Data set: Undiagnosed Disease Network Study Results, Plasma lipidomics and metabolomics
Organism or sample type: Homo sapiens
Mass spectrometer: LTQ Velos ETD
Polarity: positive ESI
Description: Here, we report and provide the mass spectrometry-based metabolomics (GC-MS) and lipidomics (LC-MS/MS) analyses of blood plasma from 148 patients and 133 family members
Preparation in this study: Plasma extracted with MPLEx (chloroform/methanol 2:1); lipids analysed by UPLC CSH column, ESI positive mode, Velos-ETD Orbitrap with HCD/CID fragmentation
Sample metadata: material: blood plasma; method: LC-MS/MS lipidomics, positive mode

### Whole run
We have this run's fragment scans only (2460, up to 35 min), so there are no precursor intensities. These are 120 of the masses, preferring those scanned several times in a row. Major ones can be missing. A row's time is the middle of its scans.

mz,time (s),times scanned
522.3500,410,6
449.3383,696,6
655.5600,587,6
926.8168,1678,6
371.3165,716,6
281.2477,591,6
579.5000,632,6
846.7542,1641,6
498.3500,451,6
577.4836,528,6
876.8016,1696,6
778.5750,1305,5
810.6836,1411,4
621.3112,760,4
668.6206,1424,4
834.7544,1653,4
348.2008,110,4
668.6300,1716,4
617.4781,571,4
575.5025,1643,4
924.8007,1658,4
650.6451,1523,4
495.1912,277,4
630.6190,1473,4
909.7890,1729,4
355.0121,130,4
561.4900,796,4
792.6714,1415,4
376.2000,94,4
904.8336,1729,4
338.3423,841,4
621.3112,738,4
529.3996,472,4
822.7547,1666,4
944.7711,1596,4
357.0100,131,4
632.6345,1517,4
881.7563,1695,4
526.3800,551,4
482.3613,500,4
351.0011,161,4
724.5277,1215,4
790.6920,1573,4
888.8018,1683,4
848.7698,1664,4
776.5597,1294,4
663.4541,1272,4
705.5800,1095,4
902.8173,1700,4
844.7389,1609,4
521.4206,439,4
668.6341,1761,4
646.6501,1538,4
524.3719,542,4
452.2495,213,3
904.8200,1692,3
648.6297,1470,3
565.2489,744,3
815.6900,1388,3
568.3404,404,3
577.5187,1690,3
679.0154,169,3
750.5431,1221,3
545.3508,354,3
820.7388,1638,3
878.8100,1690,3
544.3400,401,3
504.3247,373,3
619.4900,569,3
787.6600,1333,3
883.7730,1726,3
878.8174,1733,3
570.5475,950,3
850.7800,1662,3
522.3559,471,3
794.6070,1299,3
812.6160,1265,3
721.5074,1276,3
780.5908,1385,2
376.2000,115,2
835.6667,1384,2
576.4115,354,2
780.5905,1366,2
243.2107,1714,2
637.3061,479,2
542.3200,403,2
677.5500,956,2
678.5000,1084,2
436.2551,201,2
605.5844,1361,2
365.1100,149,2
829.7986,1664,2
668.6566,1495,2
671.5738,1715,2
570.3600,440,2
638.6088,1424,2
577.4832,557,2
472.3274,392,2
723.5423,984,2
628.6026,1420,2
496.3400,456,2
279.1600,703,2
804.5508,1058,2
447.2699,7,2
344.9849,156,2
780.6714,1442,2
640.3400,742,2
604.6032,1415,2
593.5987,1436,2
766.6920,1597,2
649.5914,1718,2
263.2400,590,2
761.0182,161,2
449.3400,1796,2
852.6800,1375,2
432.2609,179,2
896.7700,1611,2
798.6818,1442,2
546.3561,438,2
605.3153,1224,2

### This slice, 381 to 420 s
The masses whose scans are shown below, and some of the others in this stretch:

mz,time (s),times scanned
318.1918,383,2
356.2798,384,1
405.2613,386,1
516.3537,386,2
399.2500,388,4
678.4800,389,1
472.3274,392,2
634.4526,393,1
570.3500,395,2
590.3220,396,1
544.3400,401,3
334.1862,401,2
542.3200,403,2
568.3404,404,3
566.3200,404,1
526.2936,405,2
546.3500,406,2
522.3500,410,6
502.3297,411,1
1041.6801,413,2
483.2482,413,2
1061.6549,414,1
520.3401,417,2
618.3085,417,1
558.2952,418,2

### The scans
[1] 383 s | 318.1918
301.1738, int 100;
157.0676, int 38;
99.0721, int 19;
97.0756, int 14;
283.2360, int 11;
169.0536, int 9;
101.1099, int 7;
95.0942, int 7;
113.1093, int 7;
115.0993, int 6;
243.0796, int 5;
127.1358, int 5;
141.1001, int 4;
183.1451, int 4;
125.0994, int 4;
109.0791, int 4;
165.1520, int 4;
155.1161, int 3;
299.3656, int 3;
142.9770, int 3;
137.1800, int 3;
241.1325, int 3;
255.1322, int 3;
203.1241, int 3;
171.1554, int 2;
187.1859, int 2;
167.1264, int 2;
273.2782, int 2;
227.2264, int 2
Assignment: Best ion formula, uncertain: C15H28NO6+. This scan alone may not settle the call. Some main peaks are unassigned, so the spectrum may be mixed.

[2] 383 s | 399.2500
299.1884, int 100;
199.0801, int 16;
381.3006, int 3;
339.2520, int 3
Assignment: Composition C18H40O7P+; not identified further. This scan alone may not settle the call. Some main peaks are unassigned, so the spectrum may be mixed.

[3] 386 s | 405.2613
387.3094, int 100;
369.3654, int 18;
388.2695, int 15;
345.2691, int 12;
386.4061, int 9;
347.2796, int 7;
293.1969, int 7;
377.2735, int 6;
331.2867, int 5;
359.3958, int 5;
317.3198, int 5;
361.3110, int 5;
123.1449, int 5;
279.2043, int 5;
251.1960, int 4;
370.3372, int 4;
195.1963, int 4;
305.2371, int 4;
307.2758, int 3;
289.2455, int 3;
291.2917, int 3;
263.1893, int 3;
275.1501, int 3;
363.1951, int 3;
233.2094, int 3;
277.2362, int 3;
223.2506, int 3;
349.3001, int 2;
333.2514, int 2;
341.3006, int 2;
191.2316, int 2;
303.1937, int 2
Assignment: Best ion formula, uncertain: C22H38NaO5+. Another ion of the same compound would help confirm this.

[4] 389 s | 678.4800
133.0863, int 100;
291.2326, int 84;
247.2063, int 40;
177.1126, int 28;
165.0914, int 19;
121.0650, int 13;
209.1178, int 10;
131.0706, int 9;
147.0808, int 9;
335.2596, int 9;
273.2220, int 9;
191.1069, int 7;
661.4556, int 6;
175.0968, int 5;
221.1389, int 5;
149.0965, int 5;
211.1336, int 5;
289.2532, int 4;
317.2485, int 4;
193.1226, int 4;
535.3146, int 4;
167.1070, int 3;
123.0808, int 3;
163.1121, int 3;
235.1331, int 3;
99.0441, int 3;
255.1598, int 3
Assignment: Tentatively CCCCCCCCCc1ccc(OCCOCCOCCOCCOCCOCCOCCOCCOCCOCCO)cc1 or a related isomer (C35H64O11, [M+NH4]+). Class: Phenol ethers.
Ranked candidates for C35H64O11 [M+NH4]+:
CCCCCCCCCc1ccc(OCCOCCOCCOCCOCCOCCOCCOCCOCCOCCO)cc1 (34%)
CC(C)CC(C)CC(C)c1ccc(OCCOCCOCCOCCOCCOCCOCCOCCOCCOCCO)cc1 (6%)
CCC(C)CCC(CC)c1ccc(OCCOCCOCCOCCOCCOCCOCCOCCOCCOCCO)cc1 (6%)
CCCCCCC(C)(C)c1ccc(OCCOCCOCCOCCOCCOCCOCCOCCOCCOCCO)cc1 (4%)
CC(C)CCCCCCc1ccc(OCCOCCOCCOCCOCCOCCOCCOCCOCCOCCO)cc1 (3%)
other (47%)
Peak assignments:
661.4556 C35H65O11+ loss of NH3
335.2596 C21H35O3+
317.2485 C21H33O2+
291.2326 C19H31O2+
289.2532 C20H33O+
273.2220 C19H29O+
247.2063 C17H27O+
221.1389 C10H21O5+
211.1336 C12H19O3+
209.1178 C12H17O3+
191.1069 C12H15O2+
177.1126 C8H17O4+
175.0968 C8H15O4+
165.0914 C10H13O2+
149.0965 C10H13O+
147.0808 C10H11O+
133.0863 C6H13O3+
131.0706 C6H11O3+
121.0650 C8H9O+

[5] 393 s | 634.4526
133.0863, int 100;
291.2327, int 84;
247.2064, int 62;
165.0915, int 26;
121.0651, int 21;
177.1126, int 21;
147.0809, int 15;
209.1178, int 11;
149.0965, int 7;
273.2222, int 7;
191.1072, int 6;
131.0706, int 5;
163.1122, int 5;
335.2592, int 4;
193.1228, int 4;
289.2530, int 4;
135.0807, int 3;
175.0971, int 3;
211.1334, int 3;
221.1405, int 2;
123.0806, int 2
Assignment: Tentatively Nonoxynol-9, CCCCCCCCCc1ccc(OCCOCCOCCOCCOCCOCCOCCOCCOCCO)cc1 (C33H60O10, [M+NH4]+). Class: Phenol ethers.
Ranked candidates for C33H60O10 [M+NH4]+:
Nonoxynol-9, CCCCCCCCCc1ccc(OCCOCCOCCOCCOCCOCCOCCOCCOCCO)cc1 (52%)
CCC(C)CCC(CC)c1ccc(OCCOCCOCCOCCOCCOCCOCCOCCOCCO)cc1 (7%)
CCC(C)CC(C)(CC)c1ccc(OCCOCCOCCOCCOCCOCCOCCOCCOCCO)cc1 (6%)
CCCCCCC(C)(C)c1ccc(OCCOCCOCCOCCOCCOCCOCCOCCOCCO)cc1 (5%)
other (30%)
Peak assignments:
335.2592 C21H35O3+
291.2327 C19H31O2+
273.2222 C19H29O+
247.2064 C17H27O+
209.1178 C12H17O3+
191.1072 C12H15O2+
177.1126 C8H17O4+
165.0915 C10H13O2+
163.1122 C11H15O+
149.0965 C10H13O+
147.0809 C10H11O+
133.0863 C6H13O3+
131.0706 C6H11O3+
121.0651 C8H9O+

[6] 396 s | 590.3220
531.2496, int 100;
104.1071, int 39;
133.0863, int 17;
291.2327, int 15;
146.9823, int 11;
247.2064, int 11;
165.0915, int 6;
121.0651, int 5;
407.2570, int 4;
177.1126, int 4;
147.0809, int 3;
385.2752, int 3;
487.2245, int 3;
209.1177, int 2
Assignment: A weak lead: LPC 22:6, C30H50NO7P, [M+Na]+.
Peak assignments:
531.2496 C27H41NaO7P+ loss of C3H9N
291.2327 C19H31O2+
247.2064 C17H27O+
165.0915 C10H13O2+
146.9823 C2H5NaO4P+
121.0651 C8H9O+
104.1071 C5H14NO+

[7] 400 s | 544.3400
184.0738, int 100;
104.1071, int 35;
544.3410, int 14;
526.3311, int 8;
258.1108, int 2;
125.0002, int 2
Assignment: Lipid: LPC 20:4 (C28H50NO7P, [M+H]+).
Peak assignments:
544.3410 C28H51NO7P+ (precursor)
526.3311 C28H49NO6P+ loss of H2O
184.0738 C5H15NO4P+
104.1071 C5H14NO+

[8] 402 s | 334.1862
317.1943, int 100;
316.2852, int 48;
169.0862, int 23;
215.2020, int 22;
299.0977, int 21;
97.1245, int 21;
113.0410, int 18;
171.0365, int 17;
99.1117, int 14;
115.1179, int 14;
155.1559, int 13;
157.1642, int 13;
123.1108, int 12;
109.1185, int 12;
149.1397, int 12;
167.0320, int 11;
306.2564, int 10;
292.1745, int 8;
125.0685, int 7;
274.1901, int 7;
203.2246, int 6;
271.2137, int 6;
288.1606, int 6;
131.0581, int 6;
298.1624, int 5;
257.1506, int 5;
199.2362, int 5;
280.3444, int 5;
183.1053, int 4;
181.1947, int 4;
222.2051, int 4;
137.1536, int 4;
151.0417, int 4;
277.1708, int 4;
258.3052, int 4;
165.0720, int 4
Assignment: Best ion formula, uncertain: C15H28NO7+. This scan alone may not settle the call.

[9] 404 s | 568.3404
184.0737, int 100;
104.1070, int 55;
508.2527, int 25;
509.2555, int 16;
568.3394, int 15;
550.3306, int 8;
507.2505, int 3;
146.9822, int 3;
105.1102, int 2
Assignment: A weak lead: LPC 22:6, C30H50NO7P, [M+H]+.
Peak assignments:
568.3394 C30H51NO7P+ (precursor)
550.3306 C30H49NO6P+ loss of H2O
184.0737 C5H15NO4P+
104.1070 C5H14NO+

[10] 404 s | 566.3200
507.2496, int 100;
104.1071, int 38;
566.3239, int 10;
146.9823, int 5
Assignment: Comes out with scan 7, and together they fit one molecule, C28H50NO7P, as [M+H]+ there and [M+Na]+ here. Likely the lipid LPC 20:4 (C28H50NO7P, [M+Na]+).
Peak assignments:
566.3239 C28H50NNaO7P+ (precursor)
507.2496 C25H41NaO7P+ loss of C3H9N
146.9823 C2H5NaO4P+
104.1071 C5H14NO+

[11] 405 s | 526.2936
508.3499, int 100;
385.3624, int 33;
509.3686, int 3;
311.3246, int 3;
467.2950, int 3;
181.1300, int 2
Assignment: Best ion formula, uncertain: C27H45NO7P+. This scan alone may not settle the call.

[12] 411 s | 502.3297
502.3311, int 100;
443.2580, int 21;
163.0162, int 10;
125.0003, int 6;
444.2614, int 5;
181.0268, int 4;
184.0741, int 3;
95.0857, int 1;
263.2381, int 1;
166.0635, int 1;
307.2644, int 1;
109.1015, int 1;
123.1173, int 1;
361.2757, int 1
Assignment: Likely the lipid LPC O-18:4 (C26H48NO6P, [M+H]+).
Peak assignments:
502.3311 C26H49NO6P+ (precursor)
443.2580 C23H40O6P+ loss of C3H9N
263.2381 C18H31O+
184.0741 C5H15NO4P+
181.0268 C5H10O5P+
163.0162 C5H8O4P+
125.0003 C2H6O4P+
95.0857 C7H11+

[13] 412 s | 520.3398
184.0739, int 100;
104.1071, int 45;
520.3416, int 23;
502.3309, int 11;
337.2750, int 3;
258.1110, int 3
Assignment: Level 3: LPC 18:2 | C26H50NO7P | [M+H]+. The chain is known only by its carbons and double bonds.
Peak assignments:
520.3416 C26H51NO7P+ (precursor)
502.3309 C26H49NO6P+ loss of H2O
184.0739 C5H15NO4P+
104.1071 C5H14NO+

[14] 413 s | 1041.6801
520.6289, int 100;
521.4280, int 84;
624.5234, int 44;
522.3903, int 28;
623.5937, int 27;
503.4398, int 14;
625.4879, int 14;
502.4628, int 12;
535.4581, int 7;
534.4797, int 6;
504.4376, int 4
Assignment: Best ion formula, uncertain: C52H101N2O14P2+. What was isolated is the M+2 isotope of that ion.

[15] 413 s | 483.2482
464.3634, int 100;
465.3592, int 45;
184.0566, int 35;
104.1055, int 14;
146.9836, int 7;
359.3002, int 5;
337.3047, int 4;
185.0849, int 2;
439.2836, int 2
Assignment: Best ion formula, uncertain: C23H41NaO7P+. Another ion of the same compound would help confirm this.

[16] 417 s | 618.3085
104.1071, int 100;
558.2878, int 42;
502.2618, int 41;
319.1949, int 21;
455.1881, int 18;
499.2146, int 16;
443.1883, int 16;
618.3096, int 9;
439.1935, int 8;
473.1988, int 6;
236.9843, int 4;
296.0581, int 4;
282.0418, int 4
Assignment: Neutral losses: C2H4O2 to 558.2878. Small ions: 104.1071 C5H14NO+. Possible markers: 104.1071 (choline). Formula candidates: C33H48NO8S+ 0.23.

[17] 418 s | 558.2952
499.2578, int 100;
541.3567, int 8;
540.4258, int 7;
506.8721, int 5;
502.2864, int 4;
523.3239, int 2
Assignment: Comes out with scan 13, and the two masses fit one molecule, C26H50NO7P, as [M+H]+ there and [M+K]+ here. Likely the lipid LPC 18:2 (C26H50NO7P, [M+K]+). Another ion of the same compound would help confirm this.
Peak assignments:
499.2578 C24H45KO6P+ loss of C2H5NO

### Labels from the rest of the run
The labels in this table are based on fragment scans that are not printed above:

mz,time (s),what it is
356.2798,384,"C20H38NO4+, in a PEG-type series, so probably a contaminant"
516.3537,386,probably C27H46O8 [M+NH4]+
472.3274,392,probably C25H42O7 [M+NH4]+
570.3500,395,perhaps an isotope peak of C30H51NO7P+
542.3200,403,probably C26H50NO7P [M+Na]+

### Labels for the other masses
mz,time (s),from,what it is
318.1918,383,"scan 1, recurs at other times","tentatively C15H28NO6+ (the spectrum may be mixed) (perhaps background, or a peak's tail)"
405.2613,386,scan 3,tentatively C22H38NaO5+
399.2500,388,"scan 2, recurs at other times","probably C18H40O7P+ (the spectrum may be mixed) (perhaps background, or a peak's tail)"
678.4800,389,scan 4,"tentatively CCCCCCCCCc1ccc(OCCOCCOCCOCCOCCOCCOCCOCCOCCOCCO)cc1 or an isomer, C35H64O11 [M+NH4]+, usually a lab contaminant"
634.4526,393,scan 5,"tentatively Nonoxynol-9, C33H60O10 [M+NH4]+, usually a lab contaminant"
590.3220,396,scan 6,"tentatively LPC 22:6, C30H50NO7P [M+Na]+"
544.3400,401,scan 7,"LPC 20:4, C28H50NO7P [M+H]+"
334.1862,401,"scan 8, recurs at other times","tentatively C15H28NO7+ (perhaps background, or a peak's tail)"
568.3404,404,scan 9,"tentatively LPC 22:6, C30H50NO7P [M+H]+"
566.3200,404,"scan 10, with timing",probably [M+Na]+ of the molecule that gives 544.3400 (LPC 20:4)
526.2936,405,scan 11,tentatively C27H45NO7P+
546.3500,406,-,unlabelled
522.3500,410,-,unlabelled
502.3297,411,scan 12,"likely LPC O-18:4, C26H48NO6P [M+H]+"
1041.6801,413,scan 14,perhaps an isotope peak of C52H101N2O14P2+
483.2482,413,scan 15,tentatively C23H41NaO7P+
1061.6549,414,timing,probably [2M+Na]+ of the molecule that gives 520.3401 (LPC 18:2)
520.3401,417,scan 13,"LPC 18:2, C26H50NO7P [M+H]+"
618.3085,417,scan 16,unlabelled
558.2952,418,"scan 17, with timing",probably [M+K]+ of the molecule that gives 520.3401 (LPC 18:2)

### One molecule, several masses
- At 401 s, 2 masses probably come from one molecule, LPC 20:4 (C28H50NO7P): 544.3400 [M+H]+ and 566.3200 [M+Na]+.
- At 417 s, 3 masses probably come from one molecule, LPC 18:2 (C26H50NO7P): 520.3401 [M+H]+, 558.2952 [M+K]+ and 1061.6549 [2M+Na]+.